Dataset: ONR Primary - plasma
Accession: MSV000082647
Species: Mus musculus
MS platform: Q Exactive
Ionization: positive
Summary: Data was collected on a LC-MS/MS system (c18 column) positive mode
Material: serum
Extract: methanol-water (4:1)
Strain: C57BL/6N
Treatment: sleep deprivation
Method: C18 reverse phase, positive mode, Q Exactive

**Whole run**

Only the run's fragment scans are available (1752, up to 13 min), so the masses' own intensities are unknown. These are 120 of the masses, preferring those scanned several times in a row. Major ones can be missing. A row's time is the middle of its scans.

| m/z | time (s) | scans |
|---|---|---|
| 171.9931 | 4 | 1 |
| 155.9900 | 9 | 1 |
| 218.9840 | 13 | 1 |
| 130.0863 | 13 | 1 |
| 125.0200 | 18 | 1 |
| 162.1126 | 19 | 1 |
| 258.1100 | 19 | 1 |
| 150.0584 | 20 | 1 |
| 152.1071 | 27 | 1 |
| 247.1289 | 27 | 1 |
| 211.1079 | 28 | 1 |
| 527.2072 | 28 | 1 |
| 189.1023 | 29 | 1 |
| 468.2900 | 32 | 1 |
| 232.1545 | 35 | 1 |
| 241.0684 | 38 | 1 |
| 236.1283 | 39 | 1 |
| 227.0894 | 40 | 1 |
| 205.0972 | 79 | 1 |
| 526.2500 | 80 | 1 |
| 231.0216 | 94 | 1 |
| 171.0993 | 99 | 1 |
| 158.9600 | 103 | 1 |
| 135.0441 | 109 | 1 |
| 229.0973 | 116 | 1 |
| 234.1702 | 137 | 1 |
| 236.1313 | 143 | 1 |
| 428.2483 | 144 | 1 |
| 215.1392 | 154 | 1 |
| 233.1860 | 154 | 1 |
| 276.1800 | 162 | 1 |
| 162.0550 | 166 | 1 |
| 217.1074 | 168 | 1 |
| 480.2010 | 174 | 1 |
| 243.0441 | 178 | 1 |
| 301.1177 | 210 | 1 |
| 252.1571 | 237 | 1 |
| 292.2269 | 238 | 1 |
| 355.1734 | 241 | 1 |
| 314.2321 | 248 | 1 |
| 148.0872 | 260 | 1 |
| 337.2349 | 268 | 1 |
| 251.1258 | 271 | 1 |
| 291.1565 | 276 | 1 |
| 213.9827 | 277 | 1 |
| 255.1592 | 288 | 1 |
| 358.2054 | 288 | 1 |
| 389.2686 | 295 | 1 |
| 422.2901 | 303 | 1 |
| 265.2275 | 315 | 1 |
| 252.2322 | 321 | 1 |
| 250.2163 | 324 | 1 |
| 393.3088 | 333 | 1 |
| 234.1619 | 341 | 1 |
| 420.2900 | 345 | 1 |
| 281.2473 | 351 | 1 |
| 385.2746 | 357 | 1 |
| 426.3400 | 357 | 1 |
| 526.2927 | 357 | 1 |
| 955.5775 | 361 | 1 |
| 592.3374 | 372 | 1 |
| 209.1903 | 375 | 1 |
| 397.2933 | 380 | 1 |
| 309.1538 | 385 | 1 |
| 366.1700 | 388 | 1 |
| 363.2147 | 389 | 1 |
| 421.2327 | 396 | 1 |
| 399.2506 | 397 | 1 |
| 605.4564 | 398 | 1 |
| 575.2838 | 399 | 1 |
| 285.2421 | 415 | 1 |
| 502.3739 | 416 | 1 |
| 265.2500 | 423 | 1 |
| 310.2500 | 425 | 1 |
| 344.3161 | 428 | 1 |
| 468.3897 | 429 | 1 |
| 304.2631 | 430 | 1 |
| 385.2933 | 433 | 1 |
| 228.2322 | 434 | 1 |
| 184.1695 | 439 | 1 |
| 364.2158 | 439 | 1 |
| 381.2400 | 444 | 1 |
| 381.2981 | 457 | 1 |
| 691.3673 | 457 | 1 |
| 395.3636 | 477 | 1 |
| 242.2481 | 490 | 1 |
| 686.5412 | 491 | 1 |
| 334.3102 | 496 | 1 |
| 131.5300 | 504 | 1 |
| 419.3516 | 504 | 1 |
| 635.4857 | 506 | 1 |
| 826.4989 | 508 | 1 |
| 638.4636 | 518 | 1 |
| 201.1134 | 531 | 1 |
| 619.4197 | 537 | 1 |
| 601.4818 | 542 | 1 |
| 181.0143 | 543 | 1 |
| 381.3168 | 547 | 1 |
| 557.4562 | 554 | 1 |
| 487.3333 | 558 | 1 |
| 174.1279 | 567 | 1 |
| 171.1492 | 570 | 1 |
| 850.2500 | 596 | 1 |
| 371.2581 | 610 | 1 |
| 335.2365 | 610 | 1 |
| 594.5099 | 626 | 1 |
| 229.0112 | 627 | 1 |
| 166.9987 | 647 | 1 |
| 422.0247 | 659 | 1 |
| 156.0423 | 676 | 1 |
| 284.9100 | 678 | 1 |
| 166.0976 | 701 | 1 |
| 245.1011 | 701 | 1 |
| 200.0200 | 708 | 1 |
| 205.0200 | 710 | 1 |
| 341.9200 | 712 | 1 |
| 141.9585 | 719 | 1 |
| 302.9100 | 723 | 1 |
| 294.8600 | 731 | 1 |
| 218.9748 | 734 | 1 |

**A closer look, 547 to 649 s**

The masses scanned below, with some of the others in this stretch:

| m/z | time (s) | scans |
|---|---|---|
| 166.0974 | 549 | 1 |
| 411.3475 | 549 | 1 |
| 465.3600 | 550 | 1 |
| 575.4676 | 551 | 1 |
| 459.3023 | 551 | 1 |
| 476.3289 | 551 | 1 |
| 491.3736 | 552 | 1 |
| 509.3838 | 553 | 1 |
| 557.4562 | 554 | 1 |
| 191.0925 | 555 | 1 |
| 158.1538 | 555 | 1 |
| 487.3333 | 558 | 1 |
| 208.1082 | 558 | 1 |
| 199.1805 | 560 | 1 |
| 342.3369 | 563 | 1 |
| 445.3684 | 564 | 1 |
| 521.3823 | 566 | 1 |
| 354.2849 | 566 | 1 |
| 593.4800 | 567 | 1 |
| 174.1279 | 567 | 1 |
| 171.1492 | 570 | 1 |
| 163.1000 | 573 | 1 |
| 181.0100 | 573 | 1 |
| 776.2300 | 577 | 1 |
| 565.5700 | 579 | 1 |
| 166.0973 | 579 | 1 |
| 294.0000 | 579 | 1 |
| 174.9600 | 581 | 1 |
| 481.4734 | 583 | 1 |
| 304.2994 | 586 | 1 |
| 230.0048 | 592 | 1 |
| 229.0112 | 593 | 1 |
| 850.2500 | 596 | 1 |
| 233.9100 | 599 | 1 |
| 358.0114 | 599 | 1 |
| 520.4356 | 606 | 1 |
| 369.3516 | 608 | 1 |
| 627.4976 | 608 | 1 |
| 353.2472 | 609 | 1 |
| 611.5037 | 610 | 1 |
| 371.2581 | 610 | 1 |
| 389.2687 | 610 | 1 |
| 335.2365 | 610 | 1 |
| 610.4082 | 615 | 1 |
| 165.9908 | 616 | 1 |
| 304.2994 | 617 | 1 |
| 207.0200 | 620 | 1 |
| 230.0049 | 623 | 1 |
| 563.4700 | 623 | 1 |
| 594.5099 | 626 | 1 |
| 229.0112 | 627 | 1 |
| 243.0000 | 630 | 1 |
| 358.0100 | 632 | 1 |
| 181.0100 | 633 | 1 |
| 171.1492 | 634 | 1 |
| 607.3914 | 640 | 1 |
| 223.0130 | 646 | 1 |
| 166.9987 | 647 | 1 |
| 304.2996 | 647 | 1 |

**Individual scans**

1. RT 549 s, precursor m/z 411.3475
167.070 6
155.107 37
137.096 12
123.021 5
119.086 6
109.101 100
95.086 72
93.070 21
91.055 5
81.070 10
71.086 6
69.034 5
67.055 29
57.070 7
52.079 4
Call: Ion C25H47O4+, likely [M+H]+ of C25H46O4; structure open. Estimated probability 0.90.
Candidates for C25H46O4 [M+H]+, with the chance of each:
- CCCCCCCCCCCCCCCC(=O)OC1CC(=O)OC(C(C)C)C1C (in silico), p=0.07
- CCCCCCCCCCCCCCCC(=O)OCC1(CC(=O)O)CCCCC1 (in silico), p=0.03
- CCCCCCCCCCCCCCCC(=O)OC1CC(=O)OC(C(C)CC)C1 (in silico), p=0.03
- something else, p=0.87
Fragment ions:
- 167.070 C9H11O3+
- 155.107 C9H15O2+
- 137.096 C9H13O+
- 119.086 C9H11+
- 109.101 C8H13+
- 95.086 C7H11+
- 93.070 C7H9+
- 91.055 C7H7+
- 81.070 C6H9+
- 71.086 C5H11+
- 69.034 C4H5O+
- 67.055 C5H7+
- 57.070 C4H9+

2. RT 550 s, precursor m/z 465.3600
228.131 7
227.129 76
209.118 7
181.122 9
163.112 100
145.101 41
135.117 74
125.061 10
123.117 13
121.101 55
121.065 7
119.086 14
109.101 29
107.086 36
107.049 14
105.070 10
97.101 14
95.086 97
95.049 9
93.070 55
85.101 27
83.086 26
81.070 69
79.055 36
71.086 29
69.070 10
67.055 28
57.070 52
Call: Ion formula C28H49O5+; adduct and structure open. Estimated probability 0.97.
Fragment ions:
- 227.129 C12H19O4+
- 209.118 C12H17O3+
- 181.122 C11H17O2+
- 163.112 C11H15O+
- 145.101 C11H13+
- 135.117 C10H15+
- 123.117 C9H15+
- 121.101 C9H13+
- 121.065 C8H9O+
- 119.086 C9H11+
- 109.101 C8H13+
- 107.086 C8H11+
- 107.049 C7H7O+
- 105.070 C8H9+
- 97.101 C7H13+
- 95.086 C7H11+
- 95.049 C6H7O+
- 93.070 C7H9+
- 85.101 C6H13+
- 83.086 C6H11+
- 81.070 C6H9+
- 79.055 C6H7+
- 71.086 C5H11+
- 69.070 C5H9+
- 67.055 C5H7+
- 57.070 C4H9+

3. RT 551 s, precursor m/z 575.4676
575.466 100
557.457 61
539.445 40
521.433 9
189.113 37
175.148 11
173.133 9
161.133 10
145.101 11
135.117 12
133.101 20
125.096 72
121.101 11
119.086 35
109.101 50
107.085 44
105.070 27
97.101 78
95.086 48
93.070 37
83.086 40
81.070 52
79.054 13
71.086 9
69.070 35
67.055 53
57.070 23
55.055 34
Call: Ion formula probably C36H63O5+. Estimated probability 0.90.
Fragment ions:
- 575.466 C36H63O5+ precursor
- 557.457 C36H61O4+ loss of H2O
- 539.445 C36H59O3+ loss of 2 H2O
- 189.113 C9H17O4+
- 175.148 C13H19+
- 173.133 C13H17+
- 161.133 C12H17+
- 145.101 C11H13+
- 135.117 C10H15+
- 133.101 C10H13+
- 125.096 C8H13O+
- 121.101 C9H13+
- 119.086 C9H11+
- 109.101 C8H13+
- 107.085 C8H11+
- 105.070 C8H9+
- 97.101 C7H13+
- 95.086 C7H11+
- 93.070 C7H9+
- 83.086 C6H11+
- 81.070 C6H9+
- 79.054 C6H7+
- 71.086 C5H11+
- 69.070 C5H9+
- 67.055 C5H7+
- 57.070 C4H9+
- 55.055 C4H7+

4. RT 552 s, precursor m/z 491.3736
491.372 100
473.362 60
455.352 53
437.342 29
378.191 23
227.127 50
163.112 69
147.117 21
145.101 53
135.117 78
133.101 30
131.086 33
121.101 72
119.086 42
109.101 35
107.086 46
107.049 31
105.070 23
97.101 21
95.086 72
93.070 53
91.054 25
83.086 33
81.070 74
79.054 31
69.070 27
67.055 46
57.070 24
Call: Ion formula C30H51O5+; adduct and structure open. Estimated probability 0.98.
Fragment ions:
- 491.372 C30H51O5+ precursor
- 473.362 C30H49O4+ loss of H2O
- 455.352 C30H47O3+ loss of 2 H2O
- 437.342 C30H45O2+ loss of 3 H2O
- 227.127 C12H19O4+
- 163.112 C11H15O+
- 147.117 C11H15+
- 145.101 C11H13+
- 135.117 C10H15+
- 133.101 C10H13+
- 131.086 C10H11+
- 121.101 C9H13+
- 119.086 C9H11+
- 109.101 C8H13+
- 107.086 C8H11+
- 107.049 C7H7O+
- 105.070 C8H9+
- 97.101 C7H13+
- 95.086 C7H11+
- 93.070 C7H9+
- 91.054 C7H7+
- 83.086 C6H11+
- 81.070 C6H9+
- 79.054 C6H7+
- 69.070 C5H9+
- 67.055 C5H7+
- 57.070 C4H9+

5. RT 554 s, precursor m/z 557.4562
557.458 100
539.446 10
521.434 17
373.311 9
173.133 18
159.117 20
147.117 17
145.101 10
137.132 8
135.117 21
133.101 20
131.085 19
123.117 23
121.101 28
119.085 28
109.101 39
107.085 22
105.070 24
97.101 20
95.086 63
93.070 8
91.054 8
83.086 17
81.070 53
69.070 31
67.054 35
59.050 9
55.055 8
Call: Ion formula C36H61O4+; adduct and structure open. Estimated probability 1.00.
Fragment ions:
- 557.458 C36H61O4+ precursor
- 539.446 C36H59O3+ loss of H2O
- 373.311 C25H41O2+
- 173.133 C13H17+
- 159.117 C12H15+
- 147.117 C11H15+
- 145.101 C11H13+
- 137.132 C10H17+
- 135.117 C10H15+
- 133.101 C10H13+
- 131.085 C10H11+
- 123.117 C9H15+
- 121.101 C9H13+
- 119.085 C9H11+
- 109.101 C8H13+
- 107.085 C8H11+
- 105.070 C8H9+
- 97.101 C7H13+
- 95.086 C7H11+
- 93.070 C7H9+
- 91.054 C7H7+
- 83.086 C6H11+
- 81.070 C6H9+
- 69.070 C5H9+
- 67.054 C5H7+
- 59.050 C3H7O+
- 55.055 C4H7+

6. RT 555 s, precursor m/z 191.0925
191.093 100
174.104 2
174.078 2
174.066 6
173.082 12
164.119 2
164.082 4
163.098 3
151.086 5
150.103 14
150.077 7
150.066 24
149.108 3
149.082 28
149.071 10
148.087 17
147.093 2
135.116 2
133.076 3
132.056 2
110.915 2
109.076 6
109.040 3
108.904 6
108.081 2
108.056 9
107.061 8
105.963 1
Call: Ion formula C9H11N4O+; adduct and structure open. Estimated probability 0.99.
Fragment ions:
- 191.093 C9H11N4O+ precursor
- 174.066 C9H8N3O+ loss of NH3
- 173.082 C9H9N4+ loss of H2O
- 164.082 C8H10N3O+ loss of HCN
- 163.098 C8H11N4+ loss of CO
- 151.086 C8H11N2O+ loss of CN2
- 150.066 C7H8N3O+ loss of C2H3N
- 149.082 C7H9N4+ loss of C2H2O
- 149.071 C8H9N2O+ loss of CH2N2
- 148.087 C8H10N3+ loss of HNCO
- 133.076 C8H9N2+ loss of CH2N2O
- 132.056 C7H6N3+ loss of C2H5NO
- 109.076 C6H9N2+ loss of C3H2N2O
- 109.040 C5H5N2O+ loss of C4H6N2
- 108.081 C7H10N+ loss of C2HN3O
- 108.056 C5H6N3+ loss of C4H5NO
- 107.061 C6H7N2+ loss of C3H4N2O

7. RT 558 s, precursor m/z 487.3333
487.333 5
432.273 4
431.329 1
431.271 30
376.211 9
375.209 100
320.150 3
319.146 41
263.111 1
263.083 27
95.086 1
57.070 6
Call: Ion C30H48O3P+, likely [M+H]+ of C30H47O3P; structure open. Estimated probability 0.98.
Candidates for C30H47O3P [M+H]+, with the chance of each:
- CCP(=O)(Oc1ccc(C(C)(C)C)cc1C(C)(C)C)Oc1ccc(C(C)(C)C)cc1C(C)(C)C (in silico), p=0.08
- bis(2,4-ditert-butyl-6-methylphenyl) hydrogen phosphite, Cc1cc(C(C)(C)C)cc(C(C)(C)C)c1OP(O)Oc1c(C)cc(C(C)(C)C)cc1C(C)(C)C, p=0.06
- bis(2,4-ditert-butylphenyl) ethyl phosphite, CCOP(Oc1ccc(C(C)(C)C)cc1C(C)(C)C)Oc1ccc(C(C)(C)C)cc1C(C)(C)C, p=0.04
- bis(2,6-ditert-butyl-4-methylphenyl) hydrogen phosphite, Cc1cc(C(C)(C)C)c(OP(O)Oc2c(C(C)(C)C)cc(C)cc2C(C)(C)C)c(C(C)(C)C)c1, p=0.04
- something else, p=0.78
Fragment ions:
- 487.333 C30H48O3P+ precursor
- 431.271 C26H40O3P+ loss of C4H8
- 375.209 C22H32O3P+
- 319.146 C18H24O3P+
- 263.083 C14H16O3P+
- 57.070 C4H9+

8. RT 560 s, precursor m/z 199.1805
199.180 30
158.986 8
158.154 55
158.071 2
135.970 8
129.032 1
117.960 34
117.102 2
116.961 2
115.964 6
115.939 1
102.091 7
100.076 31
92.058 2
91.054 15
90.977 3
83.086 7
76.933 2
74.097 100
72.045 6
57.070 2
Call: Ion formula C11H23N2O+; adduct and structure open. Estimated probability 0.96. Class: Organic carbonic acids and derivatives.
Fragment ions:
- 199.180 C11H23N2O+ precursor
- 158.154 C9H20NO+ loss of C2H3N
- 102.091 C5H12NO+ loss of C6H11N
- 100.076 C5H10NO+ loss of C6H13N
- 91.054 C7H7+
- 83.086 C6H11+
- 74.097 C4H12N+
- 72.045 C3H6NO+

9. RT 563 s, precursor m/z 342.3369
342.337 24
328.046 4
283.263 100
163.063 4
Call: Ion formula C21H44NO2+; adduct and structure open. Estimated probability 0.98. Class: Organonitrogen compounds.
Fragment ions:
- 342.337 C21H44NO2+ precursor
- 283.263 C18H35O2+ loss of C3H9N

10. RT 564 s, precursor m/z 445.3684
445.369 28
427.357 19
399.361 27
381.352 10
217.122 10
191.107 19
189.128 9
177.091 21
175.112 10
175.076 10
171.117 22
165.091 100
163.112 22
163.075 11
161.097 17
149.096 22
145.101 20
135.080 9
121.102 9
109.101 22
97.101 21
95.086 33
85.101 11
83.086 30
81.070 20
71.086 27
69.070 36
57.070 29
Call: Ion formula C29H49O3+; adduct and structure open. Estimated probability 0.95.
Candidates, with the chance of each:
- CC1=C(C)C(=O)C2(CCC(C)(O)CCCC(C)CCCC(C)CCCC(C)C)OC2(C)C1=O as [M+H-H2O]+, p=0.07
- CC(=CCC1=C(C)C(=O)C2(C)OC2(C)C1=O)CCCC(C)CCCC(C)CCCC(C)C as [M+H]+, p=0.07
- CC(=O)C12OC(C)(CCCC(C)CCCC(C)CCCC(C)C)CCC1(O)C(=O)C(C)=C2C as [M+H-H2O]+, p=0.07
- Cc1c(C)c2c(c(C)c1O)CC(=O)C(C)(CCCC(C)CCCC(C)CCCC(C)C)O2 as [M+H]+, p=0.05
- Cc1c(C)c2c(c(C=O)c1O)CCC(C)(CCCC(C)CCCC(C)CCCC(C)C)O2 as [M+H]+, p=0.04
- something else, p=0.70
Fragment ions:
- 445.369 C29H49O3+ precursor
- 427.357 C29H47O2+ loss of H2O
- 399.361 C28H47O+ loss of CH2O2
- 381.352 C28H45+ loss of CH2O2 + H2O
- 217.122 C14H17O2+
- 191.107 C12H15O2+
- 189.128 C13H17O+
- 177.091 C11H13O2+
- 175.112 C12H15O+
- 175.076 C11H11O2+
- 171.117 C13H15+
- 165.091 C10H13O2+
- 163.112 C11H15O+
- 163.075 C10H11O2+
- 161.097 C11H13O+
- 149.096 C10H13O+
- 145.101 C11H13+
- 135.080 C9H11O+
- 121.102 C9H13+
- 109.101 C8H13+
- 97.101 C7H13+
- 95.086 C7H11+
- 85.101 C6H13+
- 83.086 C6H11+
- 81.070 C6H9+
- 71.086 C5H11+
- 69.070 C5H9+
- 57.070 C4H9+

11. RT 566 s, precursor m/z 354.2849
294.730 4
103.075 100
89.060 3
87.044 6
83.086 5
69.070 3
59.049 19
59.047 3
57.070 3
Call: Ion C17H40NO6+, likely [M+NH4]+ of C17H36O6; structure open. Estimated probability 0.91.
Candidates for C17H36O6 [M+NH4]+, with the chance of each:
- CCCCOCCOCCOCOCCOCCOCCCC, p=0.42
- something else, p=0.58
Fragment ions:
- 103.075 C5H11O2+
- 87.044 C4H7O2+
- 83.086 C6H11+
- 59.049 C3H7O+

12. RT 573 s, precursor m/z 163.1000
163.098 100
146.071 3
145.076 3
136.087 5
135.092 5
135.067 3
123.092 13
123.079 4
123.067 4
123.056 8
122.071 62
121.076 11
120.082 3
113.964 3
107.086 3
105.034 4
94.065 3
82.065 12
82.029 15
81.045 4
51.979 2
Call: Ion formula C8H11N4+; adduct and structure open. Estimated probability 0.91.
Fragment ions:
- 163.098 C8H11N4+ precursor
- 146.071 C8H8N3+ loss of NH3
- 136.087 C7H10N3+ loss of HCN
- 135.067 C6H7N4+ loss of C2H4
- 123.092 C7H11N2+ loss of CN2
- 123.067 C5H7N4+ loss of C3H4
- 122.071 C6H8N3+ loss of C2H3N
- 121.076 C7H9N2+ loss of CH2N2
- 94.065 C6H8N+ loss of C2H3N3
- 82.065 C5H8N+ loss of C3H3N3
- 81.045 C4H5N2+ loss of C4H6N2

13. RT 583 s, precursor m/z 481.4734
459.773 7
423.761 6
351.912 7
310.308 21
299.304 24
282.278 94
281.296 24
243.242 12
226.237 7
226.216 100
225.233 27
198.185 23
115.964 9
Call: Ion C30H61N2O2+, likely [M+H]+ of C30H60N2O2; structure open. Estimated probability 0.95.
Candidates for C30H60N2O2 [M+H]+, with the chance of each:
- CCCCCCCCCCCCCCCC(=O)NCCNC(=O)CCCCCCCCCCC (in silico), p=0.18
- something else, p=0.82
Fragment ions:
- 282.278 C18H36NO+
- 281.296 C18H37N2+
- 226.216 C14H28NO+
- 225.233 C14H29N2+
- 198.185 C12H24NO+

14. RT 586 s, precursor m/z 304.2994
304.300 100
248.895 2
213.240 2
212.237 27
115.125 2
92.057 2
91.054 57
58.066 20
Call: [M]+ of C21H38N: Benzododecinium, CCCCCCCCCCCC[N+](C)(C)Cc1ccccc1, or an isomer much like it. Estimated probability 0.97. Class: Benzene and substituted derivatives.
Fragment ions:
- 304.300 C21H38N+ precursor
- 212.237 C14H30N+ loss of C7H8
- 91.054 C7H7+
- 58.066 C3H8N+

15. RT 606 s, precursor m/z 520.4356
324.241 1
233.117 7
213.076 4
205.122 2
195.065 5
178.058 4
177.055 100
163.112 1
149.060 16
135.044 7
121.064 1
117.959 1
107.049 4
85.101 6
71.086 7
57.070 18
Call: Ion C32H58NO4+, likely [M+NH4]+ of C32H54O4; structure open. Estimated probability 0.97.
Fragment ions:
- 233.117 C14H17O3+
- 195.065 C10H11O4+
- 177.055 C10H9O3+
- 149.060 C9H9O2+
- 135.044 C8H7O2+
- 107.049 C7H7O+
- 85.101 C6H13+
- 71.086 C5H11+
- 57.070 C4H9+

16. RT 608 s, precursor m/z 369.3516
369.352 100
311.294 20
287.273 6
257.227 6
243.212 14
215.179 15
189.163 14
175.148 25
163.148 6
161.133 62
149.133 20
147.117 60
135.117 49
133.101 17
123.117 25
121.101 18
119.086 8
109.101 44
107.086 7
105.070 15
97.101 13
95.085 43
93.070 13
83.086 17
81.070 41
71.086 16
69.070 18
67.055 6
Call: Ion formula C27H45+; adduct and structure open. Estimated probability 1.00.
Fragment ions:
- 369.352 C27H45+ precursor
- 287.273 C21H35+ loss of C6H10
- 257.227 C19H29+
- 243.212 C18H27+
- 215.179 C16H23+
- 189.163 C14H21+
- 175.148 C13H19+
- 163.148 C12H19+
- 161.133 C12H17+
- 149.133 C11H17+
- 147.117 C11H15+
- 135.117 C10H15+
- 133.101 C10H13+
- 123.117 C9H15+
- 121.101 C9H13+
- 119.086 C9H11+
- 109.101 C8H13+
- 107.086 C8H11+
- 105.070 C8H9+
- 97.101 C7H13+
- 95.085 C7H11+
- 93.070 C7H9+
- 83.086 C6H11+
- 81.070 C6H9+
- 71.086 C5H11+
- 69.070 C5H9+
- 67.055 C5H7+

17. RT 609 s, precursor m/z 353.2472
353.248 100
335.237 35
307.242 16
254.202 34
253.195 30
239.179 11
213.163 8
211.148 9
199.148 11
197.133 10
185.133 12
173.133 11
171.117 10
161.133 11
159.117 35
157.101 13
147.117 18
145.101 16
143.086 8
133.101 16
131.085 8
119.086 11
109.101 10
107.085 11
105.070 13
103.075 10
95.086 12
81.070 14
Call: Ion formula C24H33O2+; adduct and structure open. Estimated probability 1.00.
Fragment ions:
- 353.248 C24H33O2+ precursor
- 335.237 C24H31O+ loss of H2O
- 307.242 C23H31+ loss of CH2O2
- 254.202 C19H26+•
- 253.195 C19H25+
- 239.179 C18H23+
- 213.163 C16H21+
- 211.148 C16H19+
- 199.148 C15H19+
- 197.133 C15H17+
- 185.133 C14H17+
- 173.133 C13H17+
- 171.117 C13H15+
- 161.133 C12H17+
- 159.117 C12H15+
- 157.101 C12H13+
- 147.117 C11H15+
- 145.101 C11H13+
- 143.086 C11H11+
- 133.101 C10H13+
- 131.085 C10H11+
- 119.086 C9H11+
- 109.101 C8H13+
- 107.085 C8H11+
- 105.070 C8H9+
- 103.075 C5H11O2+
- 95.086 C7H11+
- 81.070 C6H9+

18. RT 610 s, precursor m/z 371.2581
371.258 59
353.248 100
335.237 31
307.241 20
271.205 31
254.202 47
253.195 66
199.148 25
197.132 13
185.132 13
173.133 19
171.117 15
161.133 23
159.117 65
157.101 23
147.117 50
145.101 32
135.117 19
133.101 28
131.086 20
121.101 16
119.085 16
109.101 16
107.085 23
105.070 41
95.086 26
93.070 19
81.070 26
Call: Ion formula C24H35O3+; adduct and structure open. Estimated probability 1.00.
Fragment ions:
- 371.258 C24H35O3+ precursor
- 353.248 C24H33O2+ loss of H2O
- 335.237 C24H31O+ loss of 2 H2O
- 307.241 C23H31+ loss of CH2O2 + H2O
- 271.205 C19H27O+
- 254.202 C19H26+•
- 253.195 C19H25+
- 199.148 C15H19+
- 197.132 C15H17+
- 185.132 C14H17+
- 173.133 C13H17+
- 171.117 C13H15+
- 161.133 C12H17+
- 159.117 C12H15+
- 157.101 C12H13+
- 147.117 C11H15+
- 145.101 C11H13+
- 135.117 C10H15+
- 133.101 C10H13+
- 131.086 C10H11+
- 121.101 C9H13+
- 119.085 C9H11+
- 109.101 C8H13+
- 107.085 C8H11+
- 105.070 C8H9+
- 95.086 C7H11+
- 93.070 C7H9+
- 81.070 C6H9+

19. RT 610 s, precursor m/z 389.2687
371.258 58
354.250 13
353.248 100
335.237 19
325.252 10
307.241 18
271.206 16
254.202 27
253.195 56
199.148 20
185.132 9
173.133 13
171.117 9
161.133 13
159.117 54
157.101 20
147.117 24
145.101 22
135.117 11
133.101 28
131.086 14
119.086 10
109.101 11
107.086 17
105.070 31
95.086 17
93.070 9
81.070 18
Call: Ion formula C24H37O4+; adduct and structure open. Estimated probability 0.98.
Fragment ions:
- 371.258 C24H35O3+ loss of H2O
- 353.248 C24H33O2+ loss of 2 H2O
- 335.237 C24H31O+ loss of 3 H2O
- 325.252 C23H33O+ loss of CH2O2 + H2O
- 307.241 C23H31+
- 271.206 C19H27O+
- 254.202 C19H26+•
- 253.195 C19H25+
- 199.148 C15H19+
- 185.132 C14H17+
- 173.133 C13H17+
- 171.117 C13H15+
- 161.133 C12H17+
- 159.117 C12H15+
- 157.101 C12H13+
- 147.117 C11H15+
- 145.101 C11H13+
- 135.117 C10H15+
- 133.101 C10H13+
- 131.086 C10H11+
- 119.086 C9H11+
- 109.101 C8H13+
- 107.086 C8H11+
- 105.070 C8H9+
- 95.086 C7H11+
- 93.070 C7H9+
- 81.070 C6H9+

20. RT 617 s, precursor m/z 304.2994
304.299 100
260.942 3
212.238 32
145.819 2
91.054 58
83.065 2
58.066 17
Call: [M]+ of C21H38N: Benzododecinium, CCCCCCCCCCCC[N+](C)(C)Cc1ccccc1, or an isomer much like it. Estimated probability 0.97. Class: Benzene and substituted derivatives.
Fragment ions:
- 304.299 C21H38N+ precursor
- 212.238 C14H30N+ loss of C7H8
- 91.054 C7H7+
- 58.066 C3H8N+

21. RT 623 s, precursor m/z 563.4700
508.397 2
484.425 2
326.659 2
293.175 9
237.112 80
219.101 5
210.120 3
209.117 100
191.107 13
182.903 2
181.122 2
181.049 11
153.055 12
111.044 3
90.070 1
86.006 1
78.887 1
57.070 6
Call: Ion formula C35H63O5+; adduct and structure open. Estimated probability 0.98.
Fragment ions:
- 293.175 C17H25O4+
- 237.112 C13H17O4+
- 219.101 C13H15O3+
- 209.117 C12H17O3+
- 191.107 C12H15O2+
- 181.049 C9H9O4+
- 153.055 C8H9O3+
- 57.070 C4H9+

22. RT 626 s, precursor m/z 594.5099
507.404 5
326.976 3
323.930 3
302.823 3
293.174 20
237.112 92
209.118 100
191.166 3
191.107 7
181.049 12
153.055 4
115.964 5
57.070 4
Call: Ion C36H68NO5+; neutral C36H64O5, RDBE 5; structure open.
Fragment ions:
- 507.404 C31H55O5+ loss of C5H13N
- 293.174 C17H25O4+
- 237.112 C13H17O4+
- 209.118 C12H17O3+
- 191.107 C12H15O2+
- 181.049 C9H9O4+
- 153.055 C8H9O3+
- 57.070 C4H9+

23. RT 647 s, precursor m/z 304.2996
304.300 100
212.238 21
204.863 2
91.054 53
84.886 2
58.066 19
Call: [M]+ of C21H38N: Benzododecinium, CCCCCCCCCCCC[N+](C)(C)Cc1ccccc1, or an isomer much like it. Estimated probability 0.97.
Fragment ions:
- 304.300 C21H38N+ precursor
- 212.238 C14H30N+ loss of C7H8
- 91.054 C7H7+
- 58.066 C3H8N+

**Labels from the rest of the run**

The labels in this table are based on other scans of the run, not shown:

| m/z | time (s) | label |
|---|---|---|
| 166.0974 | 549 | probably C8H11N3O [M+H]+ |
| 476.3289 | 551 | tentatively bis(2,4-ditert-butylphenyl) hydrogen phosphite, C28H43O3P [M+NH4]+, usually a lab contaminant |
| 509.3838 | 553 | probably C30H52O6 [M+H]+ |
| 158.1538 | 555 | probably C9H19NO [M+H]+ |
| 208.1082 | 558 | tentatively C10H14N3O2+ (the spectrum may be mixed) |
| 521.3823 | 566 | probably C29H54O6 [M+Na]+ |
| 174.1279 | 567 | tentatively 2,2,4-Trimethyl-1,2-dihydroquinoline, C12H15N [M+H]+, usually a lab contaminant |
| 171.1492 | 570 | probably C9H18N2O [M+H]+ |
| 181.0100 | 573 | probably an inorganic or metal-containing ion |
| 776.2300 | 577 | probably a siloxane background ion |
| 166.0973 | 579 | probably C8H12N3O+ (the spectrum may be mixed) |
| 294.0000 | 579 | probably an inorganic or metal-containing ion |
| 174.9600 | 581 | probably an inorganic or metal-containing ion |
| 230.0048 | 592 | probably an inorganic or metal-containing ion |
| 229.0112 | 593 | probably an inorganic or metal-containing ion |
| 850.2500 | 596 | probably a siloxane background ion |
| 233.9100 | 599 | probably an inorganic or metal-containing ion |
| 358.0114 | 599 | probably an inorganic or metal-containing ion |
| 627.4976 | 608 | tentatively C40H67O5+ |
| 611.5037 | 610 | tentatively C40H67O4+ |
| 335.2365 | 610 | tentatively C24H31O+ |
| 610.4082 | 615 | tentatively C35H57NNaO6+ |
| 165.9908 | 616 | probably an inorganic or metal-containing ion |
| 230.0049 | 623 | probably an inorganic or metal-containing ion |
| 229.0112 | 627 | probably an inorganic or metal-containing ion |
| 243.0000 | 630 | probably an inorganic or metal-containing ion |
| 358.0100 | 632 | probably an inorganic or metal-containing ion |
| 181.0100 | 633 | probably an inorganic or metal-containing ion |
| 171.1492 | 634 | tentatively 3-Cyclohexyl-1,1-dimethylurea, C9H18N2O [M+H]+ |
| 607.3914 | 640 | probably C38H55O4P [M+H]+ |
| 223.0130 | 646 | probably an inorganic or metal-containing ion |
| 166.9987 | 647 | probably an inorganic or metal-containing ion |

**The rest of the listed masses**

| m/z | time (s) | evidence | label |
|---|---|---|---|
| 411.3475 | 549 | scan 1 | probably C25H46O4 [M+H]+ |
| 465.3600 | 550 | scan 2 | C28H49O5+ |
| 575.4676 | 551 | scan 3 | tentatively C36H63O5+ |
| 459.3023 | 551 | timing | probably [M+H]+ of the molecule that gives 476.3289 (C28H43O3P), usually a lab contaminant |
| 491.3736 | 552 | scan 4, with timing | probably [M+H-H2O]+ of the molecule that gives 509.3838 (C30H52O6) |
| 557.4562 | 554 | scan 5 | C36H61O4+ |
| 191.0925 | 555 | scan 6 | C9H11N4O+ |
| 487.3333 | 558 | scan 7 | probably C30H47O3P [M+H]+ |
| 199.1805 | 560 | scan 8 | C11H23N2O+ |
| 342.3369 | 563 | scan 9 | C21H44NO2+ |
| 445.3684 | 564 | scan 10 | C29H49O3+ |
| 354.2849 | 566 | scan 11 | probably C17H36O6 [M+NH4]+ |
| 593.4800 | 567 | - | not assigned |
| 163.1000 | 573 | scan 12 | C8H11N4+ |
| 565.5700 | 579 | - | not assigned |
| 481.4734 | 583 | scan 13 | probably C30H60N2O2 [M+H]+ |
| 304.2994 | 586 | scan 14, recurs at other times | Benzododecinium or an isomer, C21H38N [M]+, usually a lab contaminant (perhaps background, or a peak's tail) |
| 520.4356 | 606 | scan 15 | probably C32H54O4 [M+NH4]+ |
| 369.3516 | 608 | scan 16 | C27H45+ |
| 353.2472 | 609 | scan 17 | C24H33O2+ |
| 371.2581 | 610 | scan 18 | C24H35O3+ |
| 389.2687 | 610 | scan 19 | C24H37O4+ |
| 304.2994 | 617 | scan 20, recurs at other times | Benzododecinium or an isomer, C21H38N [M]+, usually a lab contaminant (perhaps background, or a peak's tail) |
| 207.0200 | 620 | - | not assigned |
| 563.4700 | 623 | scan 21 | C35H63O5+ |
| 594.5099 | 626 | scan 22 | C36H68NO5+ |
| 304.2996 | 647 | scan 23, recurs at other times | Benzododecinium or an isomer, C21H38N [M]+, usually a lab contaminant (perhaps background, or a peak's tail) |

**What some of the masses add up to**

- At 551 s, 2 masses probably come from one molecule, tentatively bis(2,4-ditert-butylphenyl) hydrogen phosphite (C28H43O3P), usually a lab contaminant: 476.3289 [M+NH4]+ and 459.3023 [M+H]+.
- At 553 s, 2 masses probably come from one molecule, C30H52O6: 509.3838 [M+H]+ and 491.3736 [M+H-H2O]+.